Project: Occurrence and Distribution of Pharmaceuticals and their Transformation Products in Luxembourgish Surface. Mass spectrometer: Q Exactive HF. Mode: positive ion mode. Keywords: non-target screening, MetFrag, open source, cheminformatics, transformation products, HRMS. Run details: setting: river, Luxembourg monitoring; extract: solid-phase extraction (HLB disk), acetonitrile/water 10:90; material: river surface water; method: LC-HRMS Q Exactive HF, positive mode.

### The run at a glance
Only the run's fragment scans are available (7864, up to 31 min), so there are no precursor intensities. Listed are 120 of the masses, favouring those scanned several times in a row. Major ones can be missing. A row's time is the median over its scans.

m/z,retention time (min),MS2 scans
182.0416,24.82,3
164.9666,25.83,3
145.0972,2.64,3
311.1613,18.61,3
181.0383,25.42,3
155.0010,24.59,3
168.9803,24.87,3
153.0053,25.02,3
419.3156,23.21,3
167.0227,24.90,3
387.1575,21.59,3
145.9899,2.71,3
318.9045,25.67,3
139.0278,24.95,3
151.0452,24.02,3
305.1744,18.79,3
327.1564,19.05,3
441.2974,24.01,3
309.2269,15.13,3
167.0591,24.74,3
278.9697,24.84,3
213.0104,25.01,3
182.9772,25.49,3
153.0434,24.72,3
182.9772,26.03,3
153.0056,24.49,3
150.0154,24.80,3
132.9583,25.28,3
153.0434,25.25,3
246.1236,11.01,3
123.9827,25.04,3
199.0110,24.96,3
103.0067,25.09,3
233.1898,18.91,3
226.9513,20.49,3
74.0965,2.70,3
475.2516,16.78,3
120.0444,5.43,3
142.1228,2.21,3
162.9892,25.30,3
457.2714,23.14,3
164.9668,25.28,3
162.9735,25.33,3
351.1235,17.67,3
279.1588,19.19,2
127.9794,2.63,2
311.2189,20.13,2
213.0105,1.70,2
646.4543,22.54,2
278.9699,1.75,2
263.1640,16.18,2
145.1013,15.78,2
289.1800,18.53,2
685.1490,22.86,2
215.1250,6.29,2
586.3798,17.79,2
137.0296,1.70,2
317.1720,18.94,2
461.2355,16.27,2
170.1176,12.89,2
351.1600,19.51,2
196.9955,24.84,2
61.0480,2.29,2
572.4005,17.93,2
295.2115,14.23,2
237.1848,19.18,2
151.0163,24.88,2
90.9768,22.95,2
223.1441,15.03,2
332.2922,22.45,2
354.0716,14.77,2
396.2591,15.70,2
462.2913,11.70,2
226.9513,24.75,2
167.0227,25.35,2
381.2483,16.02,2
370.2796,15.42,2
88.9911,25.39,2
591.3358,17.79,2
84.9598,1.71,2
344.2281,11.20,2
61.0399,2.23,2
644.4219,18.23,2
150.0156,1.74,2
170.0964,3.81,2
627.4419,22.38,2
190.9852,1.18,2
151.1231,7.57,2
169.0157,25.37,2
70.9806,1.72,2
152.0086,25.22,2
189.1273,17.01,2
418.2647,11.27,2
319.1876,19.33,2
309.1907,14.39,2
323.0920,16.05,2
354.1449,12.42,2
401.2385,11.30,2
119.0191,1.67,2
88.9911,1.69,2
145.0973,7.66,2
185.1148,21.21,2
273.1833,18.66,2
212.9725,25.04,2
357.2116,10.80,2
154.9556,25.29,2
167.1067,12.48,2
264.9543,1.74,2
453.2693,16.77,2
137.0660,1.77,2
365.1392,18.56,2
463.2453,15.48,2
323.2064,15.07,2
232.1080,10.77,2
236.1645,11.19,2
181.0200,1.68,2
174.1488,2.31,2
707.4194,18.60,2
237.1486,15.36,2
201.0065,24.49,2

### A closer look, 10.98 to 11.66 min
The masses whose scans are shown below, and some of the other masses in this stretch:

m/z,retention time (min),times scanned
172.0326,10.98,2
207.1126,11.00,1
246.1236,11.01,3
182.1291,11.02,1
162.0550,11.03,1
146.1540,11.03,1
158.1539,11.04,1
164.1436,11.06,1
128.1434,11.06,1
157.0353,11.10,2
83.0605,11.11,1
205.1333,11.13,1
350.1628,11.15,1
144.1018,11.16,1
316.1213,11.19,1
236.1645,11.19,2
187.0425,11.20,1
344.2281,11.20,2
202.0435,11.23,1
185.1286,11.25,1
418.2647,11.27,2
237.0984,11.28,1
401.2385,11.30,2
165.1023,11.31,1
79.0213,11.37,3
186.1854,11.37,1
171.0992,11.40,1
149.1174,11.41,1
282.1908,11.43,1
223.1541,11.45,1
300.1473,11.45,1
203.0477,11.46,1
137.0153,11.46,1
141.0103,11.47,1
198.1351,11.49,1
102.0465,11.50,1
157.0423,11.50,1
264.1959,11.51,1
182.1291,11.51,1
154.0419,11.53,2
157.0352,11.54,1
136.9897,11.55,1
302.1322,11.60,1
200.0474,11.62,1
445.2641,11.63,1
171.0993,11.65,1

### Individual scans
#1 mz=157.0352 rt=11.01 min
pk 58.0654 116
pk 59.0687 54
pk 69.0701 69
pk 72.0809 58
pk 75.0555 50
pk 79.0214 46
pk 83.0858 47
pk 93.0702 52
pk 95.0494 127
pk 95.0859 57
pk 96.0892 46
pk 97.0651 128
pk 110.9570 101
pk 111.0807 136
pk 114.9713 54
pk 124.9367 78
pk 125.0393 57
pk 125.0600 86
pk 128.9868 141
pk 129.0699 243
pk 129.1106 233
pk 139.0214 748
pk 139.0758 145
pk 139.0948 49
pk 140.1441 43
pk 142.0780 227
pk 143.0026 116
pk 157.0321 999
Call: No confident formula. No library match.

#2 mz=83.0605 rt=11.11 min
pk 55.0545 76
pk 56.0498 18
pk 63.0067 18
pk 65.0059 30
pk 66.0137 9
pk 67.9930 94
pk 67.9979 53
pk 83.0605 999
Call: Likely formula C4H6N2 ([M+H]+, ion C4H7N2+).

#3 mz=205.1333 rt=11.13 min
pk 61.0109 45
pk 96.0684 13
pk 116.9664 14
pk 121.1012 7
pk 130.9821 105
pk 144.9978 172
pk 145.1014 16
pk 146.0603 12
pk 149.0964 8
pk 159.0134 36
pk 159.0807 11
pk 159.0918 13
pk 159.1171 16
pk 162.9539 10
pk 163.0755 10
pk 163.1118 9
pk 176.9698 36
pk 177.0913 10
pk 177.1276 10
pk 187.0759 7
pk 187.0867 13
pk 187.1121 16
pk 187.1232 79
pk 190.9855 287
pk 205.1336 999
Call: Best ion formula, uncertain: C12H17N2O+. This spectrum alone may not be enough to confirm it.

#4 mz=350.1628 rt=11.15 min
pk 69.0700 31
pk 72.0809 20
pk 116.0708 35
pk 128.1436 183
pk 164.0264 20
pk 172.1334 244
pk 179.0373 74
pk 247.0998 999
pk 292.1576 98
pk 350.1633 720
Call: Likely formula C18H24ClN3O2 ([M+H]+, ion C18H25ClN3O2+). Likely class: Quinolines and derivatives.
Fragment ions:
  350.1633 C18H25ClN3O2+ precursor
  292.1576 C16H23ClN3+ (loss of C2H2O2)
  247.0998 C14H16ClN2+
  179.0373 C9H8ClN2+
  172.1334 C9H18NO2+
  128.1436 C8H18N+
Chance of each structure for C18H24ClN3O2 [M+H]+:
  0.19 CCN(CCCC(C)Nc1ccnc2cc(Cl)ccc12)CC(=O)O (in silico)
  0.81 something else

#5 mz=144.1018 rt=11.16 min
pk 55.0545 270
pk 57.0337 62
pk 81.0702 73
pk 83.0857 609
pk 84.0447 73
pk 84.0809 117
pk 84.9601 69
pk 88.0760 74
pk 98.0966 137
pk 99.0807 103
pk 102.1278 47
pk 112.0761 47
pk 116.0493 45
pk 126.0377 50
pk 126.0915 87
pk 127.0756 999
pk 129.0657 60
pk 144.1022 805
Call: The ion is C7H14NO2+.
Fragment ions:
  144.1022 C7H14NO2+ precursor
  127.0756 C7H11O2+ (loss of NH3)
  126.0915 C7H12NO+ (loss of H2O)
  112.0761 C6H10NO+ (loss of CH4O)
  99.0807 C6H11O+ (loss of CH3NO)
  98.0966 C6H12N+ (loss of CH2O2)
  88.0760 C4H10NO+ (loss of C3H4O)
  84.0809 C5H10N+ (loss of C2H4O2)
  84.0447 C4H6NO+ (loss of C3H8O)
  83.0857 C6H11+ (loss of CH3NO2)
  81.0702 C6H9+ (loss of CH5NO2)
  57.0337 C3H5O+ (loss of C4H9NO)
  55.0545 C4H7+ (loss of C3H7NO2)

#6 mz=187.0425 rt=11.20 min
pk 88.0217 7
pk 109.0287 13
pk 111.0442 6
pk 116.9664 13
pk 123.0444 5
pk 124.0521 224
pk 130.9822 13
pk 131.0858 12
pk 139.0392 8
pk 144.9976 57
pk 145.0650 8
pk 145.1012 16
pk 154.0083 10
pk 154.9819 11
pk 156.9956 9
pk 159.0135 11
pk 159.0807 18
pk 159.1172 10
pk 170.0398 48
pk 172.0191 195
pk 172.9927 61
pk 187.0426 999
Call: Likely formula C8H10O3S ([M+H]+, ion C8H11O3S+). Likely class: Phenols.
Fragment ions:
  187.0426 C8H11O3S+ precursor
  172.0191 C7H8O3S+•
  170.0398 C8H10O2S+•
  124.0521 C7H8O2+•
  109.0287 C6H5O2+ (loss of C2H6OS)
Chance of each structure for C8H10O3S [M+H]+:
  0.16 COc1cc([S+](C)[O-])ccc1O (in silico)
  0.84 something else

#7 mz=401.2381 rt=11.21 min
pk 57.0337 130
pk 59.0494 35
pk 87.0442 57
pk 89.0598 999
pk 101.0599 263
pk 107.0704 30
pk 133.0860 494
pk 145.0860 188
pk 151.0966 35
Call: Likely formula C17H36O10 ([M+H]+, ion C17H37O10+).
Fragment ions:
  145.0860 C7H13O3+
  133.0860 C6H13O3+
  101.0599 C5H9O2+
  89.0598 C4H9O2+
  87.0442 C4H7O2+
  57.0337 C3H5O+
Chance of each structure for C17H36O10 [M+H]+:
  0.08 OCCOCCOCCOCCOCC(O)COCCOCCOCCO (in silico)
  0.03 OCCOCCOCCOCCOCC(CO)OCCOCCOCCO (in silico)
  0.89 something else

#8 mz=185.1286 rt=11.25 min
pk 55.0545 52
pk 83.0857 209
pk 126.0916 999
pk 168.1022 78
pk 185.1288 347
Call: The ion is C9H17N2O2+.
Fragment ions:
  185.1288 C9H17N2O2+ precursor
  168.1022 C9H14NO2+ (loss of NH3)
  126.0916 C7H12NO+ (loss of C2H5NO)
  83.0857 C6H11+
  55.0545 C4H7+

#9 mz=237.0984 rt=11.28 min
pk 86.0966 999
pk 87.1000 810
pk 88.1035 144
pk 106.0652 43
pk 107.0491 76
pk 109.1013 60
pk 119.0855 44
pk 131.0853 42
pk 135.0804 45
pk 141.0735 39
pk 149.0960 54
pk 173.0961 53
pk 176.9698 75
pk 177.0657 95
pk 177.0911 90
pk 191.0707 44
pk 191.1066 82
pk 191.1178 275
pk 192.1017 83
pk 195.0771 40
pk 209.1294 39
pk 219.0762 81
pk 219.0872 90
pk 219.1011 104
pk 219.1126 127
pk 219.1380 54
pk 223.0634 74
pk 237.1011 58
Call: Low-mass fragments fit 107.0491 C7H7O+, 86.0966 C5H12N+. Commonly read as 86.0966 (leucine or isoleucine immonium), though other structures fit. No confident formula. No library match.

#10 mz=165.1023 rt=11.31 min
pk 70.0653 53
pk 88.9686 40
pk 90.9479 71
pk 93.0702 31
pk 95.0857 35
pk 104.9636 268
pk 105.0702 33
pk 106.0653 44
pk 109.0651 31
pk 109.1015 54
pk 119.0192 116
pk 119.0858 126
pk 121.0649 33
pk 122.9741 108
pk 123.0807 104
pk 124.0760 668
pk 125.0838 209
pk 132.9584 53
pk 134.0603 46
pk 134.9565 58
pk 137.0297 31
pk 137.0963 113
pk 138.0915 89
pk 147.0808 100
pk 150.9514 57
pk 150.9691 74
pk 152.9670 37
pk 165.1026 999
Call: The ion is C9H13N2O+.
Fragment ions:
  165.1026 C9H13N2O+ precursor
  138.0915 C8H12NO+ (loss of HCN)
  134.0603 C8H8NO+ (loss of CH5N)
  124.0760 C7H10NO+ (loss of C2H3N)
  123.0807 C8H11O+ (loss of CH2N2)
  121.0649 C8H9O+ (loss of CH4N2)
  109.1015 C8H13+ (loss of CN2O)
  109.0651 C7H9O+ (loss of C2H4N2)
  106.0653 C7H8N+ (loss of C2H5NO)
  105.0702 C8H9+ (loss of CH4N2O)
  95.0857 C7H11+ (loss of C2H2N2O)
  93.0702 C7H9+ (loss of C2H4N2O)
  70.0653 C4H8N+ (loss of C5H5NO)

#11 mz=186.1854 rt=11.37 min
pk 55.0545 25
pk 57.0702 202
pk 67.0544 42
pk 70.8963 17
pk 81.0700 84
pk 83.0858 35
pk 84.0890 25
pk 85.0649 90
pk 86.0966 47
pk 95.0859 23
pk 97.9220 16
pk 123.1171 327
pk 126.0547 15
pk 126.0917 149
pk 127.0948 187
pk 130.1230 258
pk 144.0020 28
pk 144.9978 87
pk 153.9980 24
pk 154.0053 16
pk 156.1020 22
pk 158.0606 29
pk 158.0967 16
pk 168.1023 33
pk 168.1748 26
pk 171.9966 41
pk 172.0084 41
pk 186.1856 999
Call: Likely formula C11H23NO ([M+H]+, ion C11H24NO+).
Fragment ions:
  186.1856 C11H24NO+ precursor
  168.1748 C11H22N+ (loss of H2O)
  130.1230 C7H16NO+ (loss of C4H8)
  123.1171 C9H15+
  95.0859 C7H11+
  86.0966 C5H12N+
  85.0649 C5H9O+
  83.0858 C6H11+
  81.0700 C6H9+
  67.0544 C5H7+
  57.0702 C4H9+
  55.0545 C4H7+

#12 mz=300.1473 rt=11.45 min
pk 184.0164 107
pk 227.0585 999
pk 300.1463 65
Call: C14H22ClN3O2, seen as [M+H]+; assigned to Metoclopramide, CCN(CC)CCNC(=O)c1cc(Cl)c(N)cc1OC. Likely class: Benzene and substituted derivatives.
Fragment ions:
  300.1463 C14H23ClN3O2+ precursor
  227.0585 C10H12ClN2O2+ from *CCNC(=O)c1cc(Cl)c(N)cc1OC
  184.0164 C8H7ClNO2+ from *C(=O)c1cc(Cl)c(N)cc1OC
Chance of each structure for C14H22ClN3O2 [M+H]+:
  0.96 Metoclopramide, CCN(CC)CCNC(=O)c1cc(Cl)c(N)cc1OC
  0.04 something else

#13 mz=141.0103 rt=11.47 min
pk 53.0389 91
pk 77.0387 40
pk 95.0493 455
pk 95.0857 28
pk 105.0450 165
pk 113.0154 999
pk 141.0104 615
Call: Likely formula C7H5ClO ([M+H]+, ion C7H6ClO+). Likely class: Benzene and substituted derivatives.
Fragment ions:
  141.0104 C7H6ClO+ precursor
  113.0154 C6H6Cl+ (loss of CO)
  77.0387 C6H5+ (loss of CHClO)
  53.0389 C4H5+ (loss of C3HClO)
Chance of each structure for C7H5ClO [M+H]+:
  0.41 4-Chlorobenzaldehyde, O=Cc1ccc(Cl)cc1
  0.13 2-Chlorobenzaldehyde, O=Cc1ccccc1Cl
  0.10 3-chlorobenzaldehyde, O=Cc1cccc(Cl)c1
  0.36 something else

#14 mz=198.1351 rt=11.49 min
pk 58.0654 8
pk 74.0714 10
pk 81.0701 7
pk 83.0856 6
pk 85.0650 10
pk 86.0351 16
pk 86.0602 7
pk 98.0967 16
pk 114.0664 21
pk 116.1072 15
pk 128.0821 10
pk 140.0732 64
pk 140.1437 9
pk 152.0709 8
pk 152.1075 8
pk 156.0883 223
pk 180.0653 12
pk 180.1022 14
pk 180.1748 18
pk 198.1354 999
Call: [M+H]+ of C8H15N5O, probably Atrazine-2-hydroxy, CCNc1nc(O)nc(NC(C)C)n1. Likely class: Triazines.
Fragment ions:
  198.1354 C8H16N5O+ precursor
  156.0883 C5H10N5O+ (loss of C3H6)
  128.0821 C5H10N3O+ (loss of C3H6N2)
  116.1072 C6H14NO+ (loss of C2H2N4)
  114.0664 C4H8N3O+ (loss of C4H8N2)
  98.0967 C6H12N+
  85.0650 C5H9O+
Chance of each structure for C8H15N5O [M+H]+:
  0.79 Atrazine-2-hydroxy, CCNc1nc(O)nc(NC(C)C)n1
  0.21 something else

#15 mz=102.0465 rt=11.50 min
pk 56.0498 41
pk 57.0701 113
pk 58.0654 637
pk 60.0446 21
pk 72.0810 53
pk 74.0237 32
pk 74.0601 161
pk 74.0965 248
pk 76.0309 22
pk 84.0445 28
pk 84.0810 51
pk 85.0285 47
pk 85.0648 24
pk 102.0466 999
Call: No confident formula. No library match.

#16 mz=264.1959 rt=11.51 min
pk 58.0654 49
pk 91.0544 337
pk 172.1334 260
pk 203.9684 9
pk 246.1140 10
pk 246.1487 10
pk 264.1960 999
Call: The ion is C16H26NO2+.
Fragment ions:
  264.1960 C16H26NO2+ precursor
  172.1334 C9H18NO2+ (loss of C7H8)
  91.0544 C7H7+
  58.0654 C3H8N+

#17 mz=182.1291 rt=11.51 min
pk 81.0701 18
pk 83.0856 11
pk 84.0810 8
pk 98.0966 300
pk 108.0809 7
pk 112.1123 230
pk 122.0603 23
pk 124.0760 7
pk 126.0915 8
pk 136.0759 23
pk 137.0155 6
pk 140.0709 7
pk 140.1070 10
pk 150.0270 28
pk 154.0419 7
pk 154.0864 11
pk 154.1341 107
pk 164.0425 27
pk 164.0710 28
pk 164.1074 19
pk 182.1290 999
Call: Likely formula C9H15N3O ([M+H]+, ion C9H16N3O+).
Fragment ions:
  182.1290 C9H16N3O+ precursor
  154.1341 C8H16N3+ (loss of CO)
  136.0759 C8H10NO+ (loss of CH6N2)
  122.0603 C7H8NO+ (loss of C2H8N2)
  112.1123 C7H14N+ (loss of C2H2N2O)
  98.0966 C6H12N+ (loss of C3H4N2O)
  81.0701 C6H9+
Chance of each structure for C9H15N3O [M+H]+:
  0.12 2-amino-1-methyl-1,3-diazaspiro[4.5]dec-2-en-4-one, CN1C(N)=NC(=O)C12CCCCC2
  0.08 9-methyl-2-methylimino-1,3-diazaspiro[4.4]nonan-4-one, CN=C1NC(=O)C2(CCCC2C)N1
  0.03 CN1C(=O)C2(CCCCC2)N=C1N (in silico)
  0.77 something else

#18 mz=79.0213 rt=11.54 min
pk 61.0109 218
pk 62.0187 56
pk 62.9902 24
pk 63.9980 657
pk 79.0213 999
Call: C2H6OS, seen as [M+H]+; assigned to Dimethyl sulfoxide, C[S+](C)[O-].
Fragment ions:
  79.0213 C2H7OS+ precursor
  61.0109 C2H5S+ (loss of H2O)
Chance of each structure for C2H6OS [M+H]+:
  0.90 Dimethyl sulfoxide, C[S+](C)[O-]
  0.10 something else

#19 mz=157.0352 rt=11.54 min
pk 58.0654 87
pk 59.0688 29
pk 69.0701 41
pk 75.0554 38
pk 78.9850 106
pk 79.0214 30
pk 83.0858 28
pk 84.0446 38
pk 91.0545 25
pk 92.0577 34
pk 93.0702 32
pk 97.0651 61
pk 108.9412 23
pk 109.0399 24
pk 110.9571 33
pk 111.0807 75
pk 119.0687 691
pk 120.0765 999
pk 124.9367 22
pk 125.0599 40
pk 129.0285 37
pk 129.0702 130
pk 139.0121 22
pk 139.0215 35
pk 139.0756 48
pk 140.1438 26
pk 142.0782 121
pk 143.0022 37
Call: No confident formula. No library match.

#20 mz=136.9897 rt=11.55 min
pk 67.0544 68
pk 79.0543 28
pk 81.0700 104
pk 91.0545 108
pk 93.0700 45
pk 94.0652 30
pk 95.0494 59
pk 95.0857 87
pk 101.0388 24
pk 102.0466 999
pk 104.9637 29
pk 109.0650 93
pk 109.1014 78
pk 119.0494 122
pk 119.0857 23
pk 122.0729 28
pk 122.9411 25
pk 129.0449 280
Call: No confident formula. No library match.

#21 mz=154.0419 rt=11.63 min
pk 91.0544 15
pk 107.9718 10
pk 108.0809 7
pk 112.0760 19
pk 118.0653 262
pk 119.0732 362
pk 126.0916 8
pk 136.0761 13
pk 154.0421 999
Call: The ion is C8H9ClN+. May be an in-source fragment.
Fragment ions:
  154.0421 C8H9ClN+ precursor
  119.0732 C8H9N+•
  118.0653 C8H8N+ (loss of HCl)
  91.0544 C7H7+ (loss of CH2ClN)

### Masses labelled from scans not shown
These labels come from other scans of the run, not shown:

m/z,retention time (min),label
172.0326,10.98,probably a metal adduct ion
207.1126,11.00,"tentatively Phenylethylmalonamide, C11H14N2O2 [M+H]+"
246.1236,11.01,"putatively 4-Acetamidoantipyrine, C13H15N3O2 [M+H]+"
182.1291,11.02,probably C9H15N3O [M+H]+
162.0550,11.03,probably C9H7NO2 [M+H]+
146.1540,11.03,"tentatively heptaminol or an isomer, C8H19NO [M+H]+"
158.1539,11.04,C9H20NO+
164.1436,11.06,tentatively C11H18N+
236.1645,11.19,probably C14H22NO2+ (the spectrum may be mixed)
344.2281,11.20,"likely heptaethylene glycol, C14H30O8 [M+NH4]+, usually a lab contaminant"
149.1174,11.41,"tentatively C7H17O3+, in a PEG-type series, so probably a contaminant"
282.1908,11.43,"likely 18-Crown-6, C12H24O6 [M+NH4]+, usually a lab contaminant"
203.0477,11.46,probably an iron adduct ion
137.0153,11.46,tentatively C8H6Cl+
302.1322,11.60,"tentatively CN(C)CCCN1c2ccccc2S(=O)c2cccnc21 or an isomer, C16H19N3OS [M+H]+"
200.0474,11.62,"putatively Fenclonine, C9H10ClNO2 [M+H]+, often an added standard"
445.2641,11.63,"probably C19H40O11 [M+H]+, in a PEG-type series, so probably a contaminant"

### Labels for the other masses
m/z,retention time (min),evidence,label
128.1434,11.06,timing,probably [M+H-H2O]+ of the molecule that gives 146.1540 (tentatively heptaminol or an isomer)
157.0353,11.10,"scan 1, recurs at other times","unknown (perhaps background, or a peak's tail)"
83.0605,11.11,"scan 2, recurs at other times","probably C4H6N2 [M+H]+ (perhaps background, or a peak's tail)"
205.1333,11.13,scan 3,tentatively C12H17N2O+
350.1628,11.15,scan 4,probably C18H24ClN3O2 [M+H]+
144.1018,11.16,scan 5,C7H14NO2+
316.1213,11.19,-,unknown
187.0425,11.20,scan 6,probably C8H10O3S [M+H]+
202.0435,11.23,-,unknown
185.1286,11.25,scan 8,C9H17N2O2+
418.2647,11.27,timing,"probably [M+NH4]+ of the molecule that gives 401.2385 (C17H36O10), in a PEG-type series, so probably a contaminant"
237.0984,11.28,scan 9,unknown
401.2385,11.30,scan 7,"probably C17H36O10 [M+H]+, in a PEG-type series, so probably a contaminant"
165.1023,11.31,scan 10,C9H13N2O+
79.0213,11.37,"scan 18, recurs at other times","Dimethyl sulfoxide, C2H6OS [M+H]+, usually a lab contaminant (perhaps background, or a peak's tail)"
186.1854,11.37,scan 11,probably C11H23NO [M+H]+
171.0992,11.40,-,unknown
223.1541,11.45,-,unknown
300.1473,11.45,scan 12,"Metoclopramide, C14H22ClN3O2 [M+H]+"
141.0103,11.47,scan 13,probably C7H5ClO [M+H]+
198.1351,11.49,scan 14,"likely Atrazine-2-hydroxy, C8H15N5O [M+H]+"
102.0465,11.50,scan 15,unknown
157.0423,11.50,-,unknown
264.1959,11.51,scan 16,C16H26NO2+
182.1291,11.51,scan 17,probably C9H15N3O [M+H]+
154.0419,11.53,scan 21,C8H9ClN+
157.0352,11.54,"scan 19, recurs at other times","unknown (perhaps background, or a peak's tail)"
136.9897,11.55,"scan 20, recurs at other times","unknown (perhaps background, or a peak's tail)"
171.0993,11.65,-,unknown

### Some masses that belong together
- At 11.03 min, 2 masses probably come from one molecule, tentatively heptaminol or an isomer (C8H19NO): 146.1540 [M+H]+ and 128.1434 [M+H-H2O]+.
- At 11.30 min, 2 masses probably come from one molecule, C17H36O10, in a PEG-type series, so probably a contaminant: 401.2385 [M+H]+ and 418.2647 [M+NH4]+.